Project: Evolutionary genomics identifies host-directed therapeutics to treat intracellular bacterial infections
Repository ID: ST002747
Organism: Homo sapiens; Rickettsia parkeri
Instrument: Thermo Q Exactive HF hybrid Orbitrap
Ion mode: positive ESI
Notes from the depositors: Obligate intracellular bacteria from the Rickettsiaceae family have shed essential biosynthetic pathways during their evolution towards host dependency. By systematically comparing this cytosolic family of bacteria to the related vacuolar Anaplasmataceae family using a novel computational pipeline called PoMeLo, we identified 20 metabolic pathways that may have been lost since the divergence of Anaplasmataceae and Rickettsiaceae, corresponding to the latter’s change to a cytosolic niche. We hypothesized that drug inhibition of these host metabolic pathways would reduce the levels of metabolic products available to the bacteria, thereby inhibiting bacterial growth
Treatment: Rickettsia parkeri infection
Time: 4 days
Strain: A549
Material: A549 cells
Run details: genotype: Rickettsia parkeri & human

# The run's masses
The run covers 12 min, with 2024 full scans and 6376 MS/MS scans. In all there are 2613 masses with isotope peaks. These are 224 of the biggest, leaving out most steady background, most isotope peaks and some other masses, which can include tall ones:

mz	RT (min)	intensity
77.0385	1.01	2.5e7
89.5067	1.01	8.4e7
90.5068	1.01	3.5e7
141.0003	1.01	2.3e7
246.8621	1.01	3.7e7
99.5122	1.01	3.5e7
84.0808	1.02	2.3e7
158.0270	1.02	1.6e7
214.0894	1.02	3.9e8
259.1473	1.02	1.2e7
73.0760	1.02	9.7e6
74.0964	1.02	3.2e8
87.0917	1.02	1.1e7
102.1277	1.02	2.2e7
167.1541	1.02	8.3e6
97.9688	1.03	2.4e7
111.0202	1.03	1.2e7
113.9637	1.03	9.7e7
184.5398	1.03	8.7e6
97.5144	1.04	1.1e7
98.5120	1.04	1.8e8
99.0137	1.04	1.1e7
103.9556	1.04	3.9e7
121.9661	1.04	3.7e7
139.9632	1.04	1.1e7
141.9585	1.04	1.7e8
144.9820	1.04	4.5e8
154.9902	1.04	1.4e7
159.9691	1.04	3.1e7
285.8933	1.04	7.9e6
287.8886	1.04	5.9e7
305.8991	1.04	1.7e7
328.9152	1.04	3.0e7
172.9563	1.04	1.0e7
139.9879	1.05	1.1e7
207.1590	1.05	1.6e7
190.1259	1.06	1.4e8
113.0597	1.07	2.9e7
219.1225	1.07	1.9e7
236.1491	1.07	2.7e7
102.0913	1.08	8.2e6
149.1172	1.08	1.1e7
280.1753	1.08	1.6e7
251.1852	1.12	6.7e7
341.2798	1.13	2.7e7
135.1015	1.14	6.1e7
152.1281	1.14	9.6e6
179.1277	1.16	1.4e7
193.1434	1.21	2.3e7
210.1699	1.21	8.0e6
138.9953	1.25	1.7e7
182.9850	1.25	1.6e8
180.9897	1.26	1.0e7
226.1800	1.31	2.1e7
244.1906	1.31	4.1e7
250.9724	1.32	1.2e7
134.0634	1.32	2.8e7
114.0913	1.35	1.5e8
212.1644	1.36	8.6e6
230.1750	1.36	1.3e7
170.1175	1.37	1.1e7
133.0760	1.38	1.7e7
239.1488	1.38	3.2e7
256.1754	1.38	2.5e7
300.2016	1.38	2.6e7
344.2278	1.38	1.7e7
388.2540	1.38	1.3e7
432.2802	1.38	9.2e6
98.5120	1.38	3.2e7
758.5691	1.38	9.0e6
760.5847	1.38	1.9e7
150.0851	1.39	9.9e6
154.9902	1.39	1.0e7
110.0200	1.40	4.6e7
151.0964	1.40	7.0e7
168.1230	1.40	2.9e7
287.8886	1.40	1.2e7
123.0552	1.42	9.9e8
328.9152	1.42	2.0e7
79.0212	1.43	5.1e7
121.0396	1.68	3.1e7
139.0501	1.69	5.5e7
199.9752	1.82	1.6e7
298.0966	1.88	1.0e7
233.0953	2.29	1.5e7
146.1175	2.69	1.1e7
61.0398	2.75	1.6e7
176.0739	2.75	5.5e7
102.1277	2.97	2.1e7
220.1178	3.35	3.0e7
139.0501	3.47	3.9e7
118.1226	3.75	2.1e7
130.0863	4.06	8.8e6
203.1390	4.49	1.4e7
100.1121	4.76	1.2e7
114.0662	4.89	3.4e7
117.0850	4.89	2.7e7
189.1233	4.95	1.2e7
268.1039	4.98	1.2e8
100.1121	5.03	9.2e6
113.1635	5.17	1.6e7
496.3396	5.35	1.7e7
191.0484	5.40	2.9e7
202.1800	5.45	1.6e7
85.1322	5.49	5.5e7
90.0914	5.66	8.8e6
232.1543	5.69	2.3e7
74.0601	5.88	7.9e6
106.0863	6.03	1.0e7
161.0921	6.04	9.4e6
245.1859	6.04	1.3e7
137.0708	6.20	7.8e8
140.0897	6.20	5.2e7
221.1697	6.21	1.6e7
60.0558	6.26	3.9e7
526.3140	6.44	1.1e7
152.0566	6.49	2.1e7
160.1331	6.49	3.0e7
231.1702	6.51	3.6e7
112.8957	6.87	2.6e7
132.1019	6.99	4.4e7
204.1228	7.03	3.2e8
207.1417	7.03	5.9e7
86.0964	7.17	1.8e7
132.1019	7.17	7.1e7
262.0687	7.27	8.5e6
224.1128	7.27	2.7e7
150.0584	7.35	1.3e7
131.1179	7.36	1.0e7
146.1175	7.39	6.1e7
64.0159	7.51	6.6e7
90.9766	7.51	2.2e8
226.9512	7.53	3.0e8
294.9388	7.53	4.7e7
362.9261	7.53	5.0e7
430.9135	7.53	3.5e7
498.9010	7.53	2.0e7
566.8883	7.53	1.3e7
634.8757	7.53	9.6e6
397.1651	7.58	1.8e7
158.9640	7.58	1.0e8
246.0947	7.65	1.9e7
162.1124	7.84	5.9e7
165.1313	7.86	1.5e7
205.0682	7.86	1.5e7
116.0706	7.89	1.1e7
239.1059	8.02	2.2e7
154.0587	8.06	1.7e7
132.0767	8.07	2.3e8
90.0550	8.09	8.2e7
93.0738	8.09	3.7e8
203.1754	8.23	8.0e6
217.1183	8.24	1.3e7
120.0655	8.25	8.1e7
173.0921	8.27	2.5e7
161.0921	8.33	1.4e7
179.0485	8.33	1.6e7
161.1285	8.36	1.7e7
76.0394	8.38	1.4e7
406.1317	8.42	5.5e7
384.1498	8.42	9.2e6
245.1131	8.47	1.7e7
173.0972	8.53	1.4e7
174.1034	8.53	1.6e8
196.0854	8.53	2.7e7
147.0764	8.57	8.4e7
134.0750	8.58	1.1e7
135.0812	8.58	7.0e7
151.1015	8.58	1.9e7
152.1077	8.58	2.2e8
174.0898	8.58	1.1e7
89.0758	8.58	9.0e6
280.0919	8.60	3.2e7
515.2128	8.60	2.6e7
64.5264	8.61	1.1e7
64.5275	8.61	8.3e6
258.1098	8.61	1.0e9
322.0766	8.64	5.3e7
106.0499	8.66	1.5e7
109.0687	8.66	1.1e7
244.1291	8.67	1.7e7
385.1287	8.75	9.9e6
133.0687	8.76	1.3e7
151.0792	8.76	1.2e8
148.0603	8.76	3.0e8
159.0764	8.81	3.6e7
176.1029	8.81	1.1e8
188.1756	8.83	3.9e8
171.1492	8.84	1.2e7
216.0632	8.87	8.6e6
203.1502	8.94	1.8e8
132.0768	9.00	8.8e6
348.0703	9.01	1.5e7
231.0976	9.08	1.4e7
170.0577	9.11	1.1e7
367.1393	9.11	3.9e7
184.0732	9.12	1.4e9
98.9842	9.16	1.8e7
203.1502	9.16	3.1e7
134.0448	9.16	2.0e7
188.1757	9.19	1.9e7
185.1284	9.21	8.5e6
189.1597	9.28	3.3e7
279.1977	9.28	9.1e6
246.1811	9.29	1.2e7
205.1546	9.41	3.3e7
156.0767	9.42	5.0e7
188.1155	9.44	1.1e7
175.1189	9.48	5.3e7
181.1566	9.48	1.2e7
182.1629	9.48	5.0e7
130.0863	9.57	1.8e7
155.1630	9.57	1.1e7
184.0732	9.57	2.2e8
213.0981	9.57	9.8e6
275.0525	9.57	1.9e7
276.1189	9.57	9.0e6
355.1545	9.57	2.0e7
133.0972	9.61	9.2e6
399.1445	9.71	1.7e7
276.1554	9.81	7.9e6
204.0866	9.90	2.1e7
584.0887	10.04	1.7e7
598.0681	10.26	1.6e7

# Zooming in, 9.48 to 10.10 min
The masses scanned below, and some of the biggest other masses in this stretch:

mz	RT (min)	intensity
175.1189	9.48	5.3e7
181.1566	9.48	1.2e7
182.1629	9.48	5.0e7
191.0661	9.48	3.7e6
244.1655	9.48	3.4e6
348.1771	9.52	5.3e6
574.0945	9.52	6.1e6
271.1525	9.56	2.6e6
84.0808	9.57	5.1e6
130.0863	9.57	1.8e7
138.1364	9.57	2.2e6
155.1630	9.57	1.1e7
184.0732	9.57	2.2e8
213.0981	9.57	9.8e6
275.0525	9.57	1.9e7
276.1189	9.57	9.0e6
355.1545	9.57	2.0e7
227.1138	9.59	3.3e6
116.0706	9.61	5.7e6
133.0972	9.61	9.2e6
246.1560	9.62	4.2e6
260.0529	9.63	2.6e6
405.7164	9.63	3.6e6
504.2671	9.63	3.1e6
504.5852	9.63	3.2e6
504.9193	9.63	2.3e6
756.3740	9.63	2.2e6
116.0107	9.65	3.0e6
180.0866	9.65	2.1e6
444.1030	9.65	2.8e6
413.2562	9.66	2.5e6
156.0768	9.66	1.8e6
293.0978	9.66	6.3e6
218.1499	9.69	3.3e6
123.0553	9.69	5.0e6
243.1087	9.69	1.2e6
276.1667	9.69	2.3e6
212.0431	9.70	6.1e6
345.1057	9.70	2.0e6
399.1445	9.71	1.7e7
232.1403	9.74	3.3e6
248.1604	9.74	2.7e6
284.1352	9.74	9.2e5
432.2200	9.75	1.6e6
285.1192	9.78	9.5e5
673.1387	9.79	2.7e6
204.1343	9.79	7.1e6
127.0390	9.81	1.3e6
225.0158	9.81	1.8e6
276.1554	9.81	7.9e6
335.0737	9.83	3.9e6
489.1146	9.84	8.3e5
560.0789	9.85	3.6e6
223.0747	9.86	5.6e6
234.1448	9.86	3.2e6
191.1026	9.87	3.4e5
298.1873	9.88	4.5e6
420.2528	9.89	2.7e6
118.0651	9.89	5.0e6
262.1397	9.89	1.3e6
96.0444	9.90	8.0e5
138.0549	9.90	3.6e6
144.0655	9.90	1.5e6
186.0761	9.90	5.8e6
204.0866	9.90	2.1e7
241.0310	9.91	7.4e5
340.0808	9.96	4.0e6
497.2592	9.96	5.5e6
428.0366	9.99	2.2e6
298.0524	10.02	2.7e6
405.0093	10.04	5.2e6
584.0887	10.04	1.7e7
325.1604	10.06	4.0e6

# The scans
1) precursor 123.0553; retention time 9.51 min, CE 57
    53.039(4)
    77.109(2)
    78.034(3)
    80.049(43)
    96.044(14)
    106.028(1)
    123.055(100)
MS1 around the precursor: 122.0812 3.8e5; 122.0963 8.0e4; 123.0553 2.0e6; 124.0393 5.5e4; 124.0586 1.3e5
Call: [M+H]+ of Nicotinamide (C6H6N2O); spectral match. NC(=O)c1cccnc1.
Fragment ions:
123.055 precursor
106.028 C6H4NO+
96.044 C5H6NO+
80.049 C5H6N+
78.034 C5H4N+
53.039 C4H5+

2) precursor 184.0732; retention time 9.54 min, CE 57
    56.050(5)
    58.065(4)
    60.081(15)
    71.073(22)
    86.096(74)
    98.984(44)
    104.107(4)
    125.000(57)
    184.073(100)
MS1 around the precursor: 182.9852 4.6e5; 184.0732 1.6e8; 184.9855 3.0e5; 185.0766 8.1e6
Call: The ion is C5H15NO4P+.
Fragment ions:
184.073 precursor
125.000 C2H6O4P+
104.107 C5H14NO+
98.984 H4O4P+
86.096 C5H12N+
60.081 C3H10N+
58.065 C3H8N+
56.050 C3H6N+

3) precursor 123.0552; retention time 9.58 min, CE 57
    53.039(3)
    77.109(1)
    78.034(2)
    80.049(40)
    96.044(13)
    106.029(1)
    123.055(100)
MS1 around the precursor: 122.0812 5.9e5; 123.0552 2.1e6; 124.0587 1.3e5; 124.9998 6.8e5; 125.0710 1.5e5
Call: Nicotinamide, C6H6N2O, [M+H]+, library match (level 2). SMILES NC(=O)c1cccnc1 No standard was run, so an isomer is possible.
Fragment ions:
123.055 precursor
106.029 C6H4NO+
96.044 C5H6NO+
80.049 C5H6N+
78.034 C5H4N+
53.039 C4H5+

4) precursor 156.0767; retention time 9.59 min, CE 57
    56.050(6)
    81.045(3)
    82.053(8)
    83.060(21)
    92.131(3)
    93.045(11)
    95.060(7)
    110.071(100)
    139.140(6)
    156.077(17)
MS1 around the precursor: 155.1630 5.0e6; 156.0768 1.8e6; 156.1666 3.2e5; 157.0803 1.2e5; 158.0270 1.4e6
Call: Neutral formula C6H9N3O2 ([M+H]+); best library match histidine, SMILES NC(Cc1c[nH]cn1)C(=O)O.
Fragment ions:
156.077 precursor
110.071 C5H8N3+ histidine immonium
95.060 C5H7N2+
93.045 C5H5N2+
83.060 C4H7N2+ (*Cc1c[nH]cn1)
81.045 C4H5N2+ (*Cc1c[nH]cn1)
56.050 C3H6N+

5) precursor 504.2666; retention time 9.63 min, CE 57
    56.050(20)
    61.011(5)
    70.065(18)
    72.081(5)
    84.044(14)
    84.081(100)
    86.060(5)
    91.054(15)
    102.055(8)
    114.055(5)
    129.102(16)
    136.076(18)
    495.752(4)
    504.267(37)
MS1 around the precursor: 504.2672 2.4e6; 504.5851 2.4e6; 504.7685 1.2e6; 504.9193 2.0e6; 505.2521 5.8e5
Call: Reads as multiply charged ion. Another ion of the same compound would help confirm this. The spectrum may be mixed.

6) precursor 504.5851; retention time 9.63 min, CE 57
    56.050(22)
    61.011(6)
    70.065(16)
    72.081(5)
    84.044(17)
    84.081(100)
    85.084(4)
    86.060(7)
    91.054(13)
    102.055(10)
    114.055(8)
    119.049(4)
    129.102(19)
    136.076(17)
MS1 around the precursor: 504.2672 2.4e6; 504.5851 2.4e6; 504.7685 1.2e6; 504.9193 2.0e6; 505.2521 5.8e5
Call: Reads as multiply charged ion. Another ion of the same compound would help confirm this. The spectrum may be mixed.

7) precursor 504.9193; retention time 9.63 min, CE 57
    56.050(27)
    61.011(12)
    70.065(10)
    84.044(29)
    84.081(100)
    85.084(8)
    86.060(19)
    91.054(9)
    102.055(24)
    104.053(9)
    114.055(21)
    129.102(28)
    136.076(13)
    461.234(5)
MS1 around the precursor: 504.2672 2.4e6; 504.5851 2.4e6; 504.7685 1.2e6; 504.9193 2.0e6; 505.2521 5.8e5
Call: Fragments with one fitting formula: 136.076 C8H10NO+, 129.102 C6H13N2O+, 114.055 C5H8NO2+, 102.055 C4H8NO2+, 91.054 C7H7+, 86.060 C4H8NO+, 84.081 C5H10N+, 84.044 C4H6NO+, 70.065 C4H8N+, 56.050 C3H6N+. Possible markers: 84.081 (lysine or pipecolate immonium), 84.044 (glutamate or glutamine fragment). The spectrum may be mixed.

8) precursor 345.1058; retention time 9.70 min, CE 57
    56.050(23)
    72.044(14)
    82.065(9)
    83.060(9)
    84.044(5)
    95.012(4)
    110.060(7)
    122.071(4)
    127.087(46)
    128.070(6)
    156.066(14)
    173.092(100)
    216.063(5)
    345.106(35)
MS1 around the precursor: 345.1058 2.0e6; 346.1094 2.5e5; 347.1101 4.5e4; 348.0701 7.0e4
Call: Likely formula C10H21N2O9P ([M+H]+, ion C10H22N2O9P+).
Ranked candidates for C10H21N2O9P [M+H]+:
NC(CCC(=O)NCCOP(=O)(O)OCC(O)CO)C(=O)O (in silico) 0.21
not listed 0.79
Fragment ions:
345.106 precursor
216.063 C5H15NO6P+
173.092 C7H13N2O3+
156.066 C7H10NO3+
128.070 C6H10NO2+
127.087 C6H11N2O+
110.060 C6H8NO+
84.044 C4H6NO+
83.060 C4H7N2+
82.065 C5H8N+
72.044 C3H6NO+
56.050 C3H6N+

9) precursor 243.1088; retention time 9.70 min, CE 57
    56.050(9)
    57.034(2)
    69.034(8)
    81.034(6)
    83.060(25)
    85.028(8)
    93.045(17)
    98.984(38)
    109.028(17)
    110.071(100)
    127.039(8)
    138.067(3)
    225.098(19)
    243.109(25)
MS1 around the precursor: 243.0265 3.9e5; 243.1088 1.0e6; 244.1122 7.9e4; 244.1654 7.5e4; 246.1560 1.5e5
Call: The ion is C9H15N4O4+.
Fragment ions:
243.109 precursor
225.098 C9H13N4O3+
127.039 C6H7O3+
110.071 C5H8N3+
109.028 C6H5O2+
93.045 C5H5N2+
85.028 C4H5O2+
83.060 C4H7N2+
81.034 C5H5O+
69.034 C4H5O+
56.050 C3H6N+

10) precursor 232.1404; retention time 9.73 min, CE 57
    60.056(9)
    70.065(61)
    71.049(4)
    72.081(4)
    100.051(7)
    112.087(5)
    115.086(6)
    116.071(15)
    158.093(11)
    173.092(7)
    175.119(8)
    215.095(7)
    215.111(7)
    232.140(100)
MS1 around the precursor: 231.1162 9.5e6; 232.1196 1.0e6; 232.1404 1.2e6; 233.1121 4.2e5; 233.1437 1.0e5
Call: [M+H]+ of C8H17N5O3; a weak lead is Gly-Arg, N=C(N)NCCCC(NC(=O)CN)C(=O)O or something close to it. Class: Carboxylic acids and derivatives.
Fragment ions:
232.140 precursor
175.119 C6H15N4O2+
173.092 C7H13N2O3+
158.093 C6H12N3O2+
116.071 C5H10NO2+
115.086 C5H11N2O+
112.087 C5H10N3+
100.051 C3H6N3O+
72.081 C4H10N+
71.049 C4H7O+
70.065 C4H8N+

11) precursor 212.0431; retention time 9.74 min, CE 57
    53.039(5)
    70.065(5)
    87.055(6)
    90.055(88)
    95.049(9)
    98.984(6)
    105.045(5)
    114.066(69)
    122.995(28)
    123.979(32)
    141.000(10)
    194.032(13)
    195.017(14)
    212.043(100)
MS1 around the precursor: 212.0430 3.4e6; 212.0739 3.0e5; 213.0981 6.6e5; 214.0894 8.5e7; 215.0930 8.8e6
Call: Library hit: Phosphocreatine; C4H10N3O5P; [M+H]+; CN(CC(=O)O)C(=N)NP(=O)(O)O.
Fragment ions:
212.043 precursor
195.017 C4H8N2O5P+
194.032 C4H9N3O4P+
123.979 CH3NO4P+
114.066 C4H8N3O+
90.055 C3H8NO2+
87.055 C3H7N2O+

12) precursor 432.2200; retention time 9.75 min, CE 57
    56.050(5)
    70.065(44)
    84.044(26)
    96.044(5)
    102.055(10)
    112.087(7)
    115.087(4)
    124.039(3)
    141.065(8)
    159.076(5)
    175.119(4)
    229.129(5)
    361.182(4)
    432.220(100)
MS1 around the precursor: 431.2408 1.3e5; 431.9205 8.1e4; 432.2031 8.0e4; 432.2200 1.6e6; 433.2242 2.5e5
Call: Likely formula C16H29N7O7 ([M+H]+, ion C16H30N7O7+). Class: Polypeptides.
Ranked candidates for C16H29N7O7 [M+H]+:
CC(NC(=O)C(CCCNC(=N)N)NC(=O)C(CCC(=O)O)NC(=O)CN)C(=O)O (in silico) 0.07
CC(NC(=O)C(CCC(=O)O)NC(=O)CN)C(=O)NC(CCCNC(=N)N)C(=O)O (in silico) 0.03
not listed 0.90
Fragment ions:
432.220 precursor
361.182 C13H25N6O6+
229.129 C7H15N7O2+•
175.119 C6H15N4O2+
159.076 C6H11N2O3+
141.065 C6H9N2O2+
124.039 C6H6NO2+
115.087 C5H11N2O+
112.087 C5H10N3+
102.055 C4H8NO2+
96.044 C5H6NO+
84.044 C4H6NO+
70.065 C4H8N+
56.050 C3H6N+

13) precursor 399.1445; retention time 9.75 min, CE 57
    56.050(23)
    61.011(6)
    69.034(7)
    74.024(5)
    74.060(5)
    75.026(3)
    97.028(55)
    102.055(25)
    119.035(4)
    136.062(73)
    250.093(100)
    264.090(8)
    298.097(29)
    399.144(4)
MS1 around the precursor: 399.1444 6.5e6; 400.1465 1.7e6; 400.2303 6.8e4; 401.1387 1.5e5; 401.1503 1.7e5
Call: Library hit: S-adenosyl-L-methionine; C15H23N6O5S; [M]+; C[S+](CCC(N)C(=O)O)CC1OC(n2cnc3c(N)ncnc32)C(O)C1O. No standard was run, so an isomer is possible.
Fragment ions:
399.144 precursor
298.097 C11H16N5O3S+
264.090 C10H18NO5S+
250.093 C10H12N5O3+ (*CC1OC(n2cnc3c(N)ncnc32)C(O)C1O)
136.062 C5H6N5+ protonated adenine
102.055 C4H8NO2+ (*CCC(N)C(=O)O)
97.028 C5H5O2+
75.026 C3H7S+
74.060 C3H8NO+
74.024 C2H4NO2+
69.034 C4H5O+
61.011 C2H5S+
56.050 C3H6N+

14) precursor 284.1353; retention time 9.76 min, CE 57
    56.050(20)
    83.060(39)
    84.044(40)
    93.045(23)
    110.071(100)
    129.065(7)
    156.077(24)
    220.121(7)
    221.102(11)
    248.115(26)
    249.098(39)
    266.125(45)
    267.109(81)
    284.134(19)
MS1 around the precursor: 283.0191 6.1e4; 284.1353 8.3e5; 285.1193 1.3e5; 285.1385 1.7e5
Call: Likely formula C11H17N5O4 ([M+H]+, ion C11H18N5O4+).
Ranked candidates for C11H17N5O4 [M+H]+:
glutaminylhistidine, NC(=O)CCC(N)C(=O)NC(Cc1cnc[nH]1)C(=O)O 0.50
not listed 0.50
Fragment ions:
284.134 precursor
267.109 C11H15N4O4+
266.125 C11H16N5O3+
249.098 C11H13N4O3+
248.115 C11H14N5O2+
156.077 C6H10N3O2+
129.065 C5H9N2O2+
110.071 C5H8N3+
93.045 C5H5N2+
84.044 C4H6NO+
83.060 C4H7N2+
56.050 C3H6N+

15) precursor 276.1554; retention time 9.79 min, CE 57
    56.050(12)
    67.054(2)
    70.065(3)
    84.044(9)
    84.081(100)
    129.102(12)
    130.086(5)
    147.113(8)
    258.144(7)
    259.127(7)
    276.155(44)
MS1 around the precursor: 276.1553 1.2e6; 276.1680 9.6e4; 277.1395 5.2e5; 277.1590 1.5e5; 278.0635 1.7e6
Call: [M+H]+ of C11H21N3O5; a weak lead is lysylglutamic acid, NCCCCC(N)C(=O)NC(CCC(=O)O)C(=O)O or something close to it.
Fragment ions:
276.155 precursor
147.113 C6H15N2O2+
130.086 C6H12NO2+
129.102 C6H13N2O+
84.081 C5H10N+
84.044 C4H6NO+
56.050 C3H6N+

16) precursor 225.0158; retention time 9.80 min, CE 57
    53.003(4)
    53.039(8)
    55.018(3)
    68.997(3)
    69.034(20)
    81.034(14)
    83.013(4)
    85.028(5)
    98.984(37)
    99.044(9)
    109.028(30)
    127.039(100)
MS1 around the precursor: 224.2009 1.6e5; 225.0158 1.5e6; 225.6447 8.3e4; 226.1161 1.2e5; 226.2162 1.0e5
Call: The ion is C6H10O7P+.
Fragment ions:
127.039 C6H7O3+
109.028 C6H5O2+
99.044 C5H7O2+
98.984 H4O4P+
85.028 C4H5O2+
83.013 C4H3O2+
81.034 C5H5O+
69.034 C4H5O+
53.039 C4H5+

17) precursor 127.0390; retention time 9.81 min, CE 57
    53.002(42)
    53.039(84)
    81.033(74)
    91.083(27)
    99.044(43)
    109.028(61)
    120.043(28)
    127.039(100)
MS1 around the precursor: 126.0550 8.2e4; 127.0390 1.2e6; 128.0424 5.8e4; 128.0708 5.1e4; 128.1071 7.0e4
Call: Elutes with scan 16, whose fragments include this mass, so it may be a piece formed before the scan. Without that clue: The ion is C6H7O3+.
Fragment ions:
127.039 precursor
109.028 C6H5O2+
99.044 C5H7O2+
81.033 C5H5O+
53.039 C4H5+
53.002 C3HO+

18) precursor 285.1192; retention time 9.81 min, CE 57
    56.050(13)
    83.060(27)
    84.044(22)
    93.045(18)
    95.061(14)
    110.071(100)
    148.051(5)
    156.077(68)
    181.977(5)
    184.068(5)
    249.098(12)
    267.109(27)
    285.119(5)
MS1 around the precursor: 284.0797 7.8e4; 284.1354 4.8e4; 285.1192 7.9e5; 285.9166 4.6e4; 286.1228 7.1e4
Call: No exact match. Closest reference: Ser-His, NC(CO)C(=O)NC(Cc1cnc[nH]1)C(=O)O ([M+H]+ 243.1088), shifted by +42.0106 (+C2H2O). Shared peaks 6, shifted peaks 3. So [M+H]+ of C11H16N4O5. Treat the relationship as a lead only.
Fragment ions:
285.119 precursor
267.109 C11H15N4O4+
249.098 C11H13N4O3+
156.077 C6H10N3O2+
110.071 C5H8N3+
95.061 C5H7N2+
93.045 C5H5N2+
84.044 C4H6NO+
83.060 C4H7N2+
56.050 C3H6N+

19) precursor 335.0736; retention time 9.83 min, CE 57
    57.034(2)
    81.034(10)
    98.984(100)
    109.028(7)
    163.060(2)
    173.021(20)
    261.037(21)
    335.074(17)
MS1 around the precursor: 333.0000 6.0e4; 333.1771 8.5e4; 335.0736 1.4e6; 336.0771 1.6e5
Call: Likely formula C9H19O11P ([M+H]+, ion C9H20O11P+). Class: Glycerophospholipids.
Ranked candidates for C9H19O11P [M+H]+:
Glycerylphosphoinositol, O=P(O)(OCC(O)CO)OC1C(O)C(O)C(O)C(O)C1O 0.39
O=P(O)(OCC(O)CO)OC1OC(CO)C(O)C(O)C1O 0.04
O=P(O)(OC(CO)CO)OC1C(O)C(O)C(O)C(O)C1O (in silico) 0.03
not listed 0.54
Fragment ions:
335.074 precursor
261.037 C6H14O9P+
173.021 C3H10O6P+
109.028 C6H5O2+
98.984 H4O4P+
81.034 C5H5O+

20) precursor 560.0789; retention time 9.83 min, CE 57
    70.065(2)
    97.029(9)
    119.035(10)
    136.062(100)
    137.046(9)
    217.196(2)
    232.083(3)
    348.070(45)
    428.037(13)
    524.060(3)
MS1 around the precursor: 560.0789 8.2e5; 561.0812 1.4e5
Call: Adenosine 5'-diphosphoribose, Nc1ncnc2c1ncn2C1OC(COP(=O)(O)OP(=O)(O)OCC(O)C(O)C(O)C=O)C(O)C1O or a close isomer (C15H23N5O14P2, [M+H]+).
Ranked candidates for C15H23N5O14P2 [M+H]+:
Adenosine 5'-diphosphoribose, Nc1ncnc2c1ncn2C1OC(COP(=O)(O)OP(=O)(O)OCC2OC(O)C(O)C2O)C(O)C1O 0.13
not listed 0.87
Fragment ions:
428.037 C10H16N5O10P2+
348.070 C10H15N5O7P+
137.046 C5H5N4O+
136.062 C5H6N5+
119.035 C5H3N4+
97.029 C5H5O2+

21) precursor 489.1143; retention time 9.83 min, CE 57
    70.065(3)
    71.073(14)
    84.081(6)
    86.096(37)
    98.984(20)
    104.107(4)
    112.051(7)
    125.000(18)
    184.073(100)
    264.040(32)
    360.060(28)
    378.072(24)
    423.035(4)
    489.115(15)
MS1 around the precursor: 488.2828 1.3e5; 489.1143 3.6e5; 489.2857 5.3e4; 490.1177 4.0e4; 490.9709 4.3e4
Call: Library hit: Citicoline; C14H27N4O11P2; [M]+; C[N+](C)(C)CCOP(=O)(O)OP(=O)(O)OCC1OC(n2ccc(N)nc2=O)C(O)C1O. A positional isomer or stereoisomer could give the same spectrum.
Fragment ions:
489.115 precursor
378.072 C10H22NO10P2+
184.073 C5H15NO4P+ phosphocholine head group
125.000 C2H6O4P+
112.051 C4H6N3O+ (*n1ccc(N)nc1=O)
104.107 C5H14NO+ choline
98.984 H4O4P+
86.096 C5H12N+

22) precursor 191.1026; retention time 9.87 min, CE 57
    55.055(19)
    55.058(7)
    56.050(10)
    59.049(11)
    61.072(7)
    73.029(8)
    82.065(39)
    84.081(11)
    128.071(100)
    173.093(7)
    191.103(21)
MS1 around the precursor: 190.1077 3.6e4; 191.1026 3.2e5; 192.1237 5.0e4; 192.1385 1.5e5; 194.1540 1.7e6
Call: 2,6-diaminopimelic acid, C7H14N2O4, [M+H]+, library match (level 2). SMILES NC(CCCC(N)C(=O)O)C(=O)O.
Fragment ions:
191.103 precursor
128.071 C6H10NO2+
84.081 C5H10N+
82.065 C5H8N+
56.050 C3H6N+
55.055 C4H7+

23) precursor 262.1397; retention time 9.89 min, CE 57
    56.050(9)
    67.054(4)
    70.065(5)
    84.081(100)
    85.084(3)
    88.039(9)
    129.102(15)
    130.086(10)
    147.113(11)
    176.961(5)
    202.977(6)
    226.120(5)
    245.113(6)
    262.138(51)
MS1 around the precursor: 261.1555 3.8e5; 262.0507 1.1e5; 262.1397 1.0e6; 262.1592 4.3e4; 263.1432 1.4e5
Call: Likely formula C10H19N3O5 ([M+H]+, ion C10H20N3O5+).
Ranked candidates for C10H19N3O5 [M+H]+:
Aspartylysine, NCCCCC(NC(=O)CC(N)C(=O)O)C(=O)O 0.48
Alpha-Aspartyl-lysine, NCCCCC(NC(=O)C(N)CC(=O)O)C(=O)O 0.03
not listed 0.49
Fragment ions:
262.138 precursor
245.113 C10H17N2O5+
147.113 C6H15N2O2+
130.086 C6H12NO2+
129.102 C6H13N2O+
88.039 C3H6NO2+
84.081 C5H10N+
70.065 C4H8N+
67.054 C5H7+
56.050 C3H6N+

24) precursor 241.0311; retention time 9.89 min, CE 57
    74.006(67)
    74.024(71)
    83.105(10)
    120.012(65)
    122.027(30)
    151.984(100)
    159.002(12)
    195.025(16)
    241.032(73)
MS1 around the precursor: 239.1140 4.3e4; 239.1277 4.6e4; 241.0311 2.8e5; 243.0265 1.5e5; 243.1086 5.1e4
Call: C6H12N2O4S2, seen as [M+H]+. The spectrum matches Cystine, NC(CSSCC(N)C(=O)O)C(=O)O (MSI level 2).
Fragment ions:
241.032 precursor
151.984 C3H6NO2S2+
122.027 C3H8NO2S+
120.012 C3H6NO2S+
74.024 C2H4NO2+
74.006 C2H4NS+

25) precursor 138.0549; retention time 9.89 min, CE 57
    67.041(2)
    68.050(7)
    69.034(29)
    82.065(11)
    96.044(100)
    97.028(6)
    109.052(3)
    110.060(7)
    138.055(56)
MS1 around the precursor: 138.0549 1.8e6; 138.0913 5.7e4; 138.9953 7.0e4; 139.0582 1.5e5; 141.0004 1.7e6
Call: The ion is C7H8NO2+. Possibly formed in the source.
Fragment ions:
138.055 precursor
110.060 C6H8NO+
97.028 C5H5O2+
96.044 C5H6NO+
82.065 C5H8N+
69.034 C4H5O+
68.050 C4H6N+

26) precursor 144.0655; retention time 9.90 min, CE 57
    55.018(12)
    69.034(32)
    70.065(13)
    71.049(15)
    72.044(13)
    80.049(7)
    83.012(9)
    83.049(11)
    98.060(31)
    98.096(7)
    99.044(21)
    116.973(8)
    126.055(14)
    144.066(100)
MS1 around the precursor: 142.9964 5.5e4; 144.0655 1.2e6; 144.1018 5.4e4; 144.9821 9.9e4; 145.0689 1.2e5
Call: The ion is C6H10NO3+. Possibly formed in the source.
Fragment ions:
144.066 precursor
126.055 C6H8NO2+
99.044 C5H7O2+
98.060 C5H8NO+
83.049 C5H7O+
83.012 C4H3O2+
80.049 C5H6N+
72.044 C3H6NO+
71.049 C4H7O+
70.065 C4H8N+
69.034 C4H5O+
55.018 C3H3O+

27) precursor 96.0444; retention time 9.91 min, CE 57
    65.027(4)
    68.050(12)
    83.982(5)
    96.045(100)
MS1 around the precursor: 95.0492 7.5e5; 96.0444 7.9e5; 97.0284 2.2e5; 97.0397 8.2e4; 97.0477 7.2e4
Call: Appears at about the same time as scan 25, whose fragments include this mass, so it may be a piece broken off in the ion source. From this scan alone: Likely formula C5H5NO ([M+H]+, ion C5H6NO+).
Ranked candidates for C5H5NO [M+H]+:
1H-Pyrrole-2-carbaldehyde, O=Cc1ccc[nH]1 0.16
not listed 0.84
Fragment ions:
96.045 precursor
68.050 C4H6N+
65.027 C4H3N+•

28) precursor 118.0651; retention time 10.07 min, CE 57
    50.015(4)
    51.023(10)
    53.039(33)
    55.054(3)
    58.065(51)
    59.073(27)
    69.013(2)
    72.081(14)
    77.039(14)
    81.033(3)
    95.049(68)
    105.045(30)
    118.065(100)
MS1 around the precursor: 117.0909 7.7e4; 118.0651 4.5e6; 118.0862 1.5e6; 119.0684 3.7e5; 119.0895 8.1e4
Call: The ion is C8H8N+.

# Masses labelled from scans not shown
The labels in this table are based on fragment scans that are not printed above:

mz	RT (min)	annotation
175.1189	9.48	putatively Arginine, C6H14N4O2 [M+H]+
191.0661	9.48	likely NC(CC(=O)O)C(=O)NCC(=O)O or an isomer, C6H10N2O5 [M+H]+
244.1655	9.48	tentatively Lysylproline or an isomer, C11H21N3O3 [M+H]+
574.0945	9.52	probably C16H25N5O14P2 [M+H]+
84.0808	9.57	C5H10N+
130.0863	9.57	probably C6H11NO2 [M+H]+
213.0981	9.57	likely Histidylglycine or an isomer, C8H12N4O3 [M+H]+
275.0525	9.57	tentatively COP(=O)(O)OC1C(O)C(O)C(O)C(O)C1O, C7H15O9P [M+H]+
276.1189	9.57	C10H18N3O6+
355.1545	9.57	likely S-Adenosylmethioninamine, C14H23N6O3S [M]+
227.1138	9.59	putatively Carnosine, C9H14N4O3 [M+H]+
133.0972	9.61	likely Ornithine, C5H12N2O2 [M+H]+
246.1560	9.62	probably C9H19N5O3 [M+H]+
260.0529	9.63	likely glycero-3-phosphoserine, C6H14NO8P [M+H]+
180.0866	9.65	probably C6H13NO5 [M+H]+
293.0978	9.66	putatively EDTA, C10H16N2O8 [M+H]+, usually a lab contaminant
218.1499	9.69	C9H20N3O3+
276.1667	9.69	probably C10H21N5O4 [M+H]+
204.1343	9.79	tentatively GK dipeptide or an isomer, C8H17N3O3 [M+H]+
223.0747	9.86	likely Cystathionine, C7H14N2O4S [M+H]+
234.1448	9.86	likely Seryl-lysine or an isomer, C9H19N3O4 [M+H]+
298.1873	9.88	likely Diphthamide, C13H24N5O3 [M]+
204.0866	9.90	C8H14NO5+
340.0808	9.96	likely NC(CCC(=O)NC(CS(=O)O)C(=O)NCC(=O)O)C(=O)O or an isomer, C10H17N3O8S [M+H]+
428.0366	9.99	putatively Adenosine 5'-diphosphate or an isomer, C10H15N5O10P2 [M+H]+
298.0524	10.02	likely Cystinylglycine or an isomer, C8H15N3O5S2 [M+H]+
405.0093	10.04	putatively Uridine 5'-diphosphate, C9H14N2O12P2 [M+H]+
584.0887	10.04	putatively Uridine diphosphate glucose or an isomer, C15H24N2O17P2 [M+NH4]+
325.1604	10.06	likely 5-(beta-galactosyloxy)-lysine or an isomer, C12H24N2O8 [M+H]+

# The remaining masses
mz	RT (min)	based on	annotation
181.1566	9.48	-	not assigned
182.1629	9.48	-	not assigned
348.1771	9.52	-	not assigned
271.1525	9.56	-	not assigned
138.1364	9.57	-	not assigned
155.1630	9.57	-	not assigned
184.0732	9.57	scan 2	C5H15NO4P+
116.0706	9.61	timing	probably [M+H-NH3]+ of the molecule that gives 133.0972 (likely Ornithine)
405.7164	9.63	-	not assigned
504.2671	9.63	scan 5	probably a multiply charged ion
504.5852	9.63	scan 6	probably a multiply charged ion
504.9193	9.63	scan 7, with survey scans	probably an isotope peak of 504.5852
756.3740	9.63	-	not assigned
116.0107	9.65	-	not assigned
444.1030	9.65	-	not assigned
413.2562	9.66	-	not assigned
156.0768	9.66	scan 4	putatively histidine, C6H9N3O2 [M+H]+
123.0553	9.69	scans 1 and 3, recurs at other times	putatively Nicotinamide, C6H6N2O [M+H]+ (perhaps background, or a peak's tail)
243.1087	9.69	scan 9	C9H15N4O4+
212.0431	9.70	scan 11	putatively Phosphocreatine, C4H10N3O5P [M+H]+
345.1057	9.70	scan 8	probably C10H21N2O9P [M+H]+
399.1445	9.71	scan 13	putatively S-adenosyl-L-methionine, C15H23N6O5S [M]+
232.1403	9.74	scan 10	tentatively Gly-Arg or an isomer, C8H17N5O3 [M+H]+
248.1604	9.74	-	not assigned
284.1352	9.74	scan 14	probably C11H17N5O4 [M+H]+
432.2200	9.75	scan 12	probably C16H29N7O7 [M+H]+
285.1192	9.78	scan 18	probably C11H16N4O5 [M+H]+
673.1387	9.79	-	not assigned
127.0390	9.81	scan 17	C6H7O3+
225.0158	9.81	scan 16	C6H10O7P+
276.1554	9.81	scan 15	tentatively lysylglutamic acid or an isomer, C11H21N3O5 [M+H]+
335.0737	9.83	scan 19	probably C9H19O11P [M+H]+
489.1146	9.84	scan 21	putatively Citicoline, C14H27N4O11P2 [M]+
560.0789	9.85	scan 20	Adenosine 5'-diphosphoribose or an isomer, C15H23N5O14P2 [M+H]+
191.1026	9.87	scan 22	putatively 2,6-diaminopimelic acid, C7H14N2O4 [M+H]+
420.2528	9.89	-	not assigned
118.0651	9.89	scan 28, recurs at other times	probably C8H8N+ (perhaps background, or a peak's tail)
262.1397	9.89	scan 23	probably C10H19N3O5 [M+H]+
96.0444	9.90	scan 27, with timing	C5H6NO+, probably an in-source fragment of the molecule that gives 138.0549 (C7H8NO2+)
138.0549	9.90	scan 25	C7H8NO2+
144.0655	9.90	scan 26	C6H10NO3+
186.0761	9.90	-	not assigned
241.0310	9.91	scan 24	putatively Cystine, C6H12N2O4S2 [M+H]+
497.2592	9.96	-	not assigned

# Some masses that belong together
- At 9.61 min, 2 masses probably come from one molecule, likely Ornithine (C5H12N2O2): 133.0972 [M+H]+ and 116.0706 [M+H-NH3]+.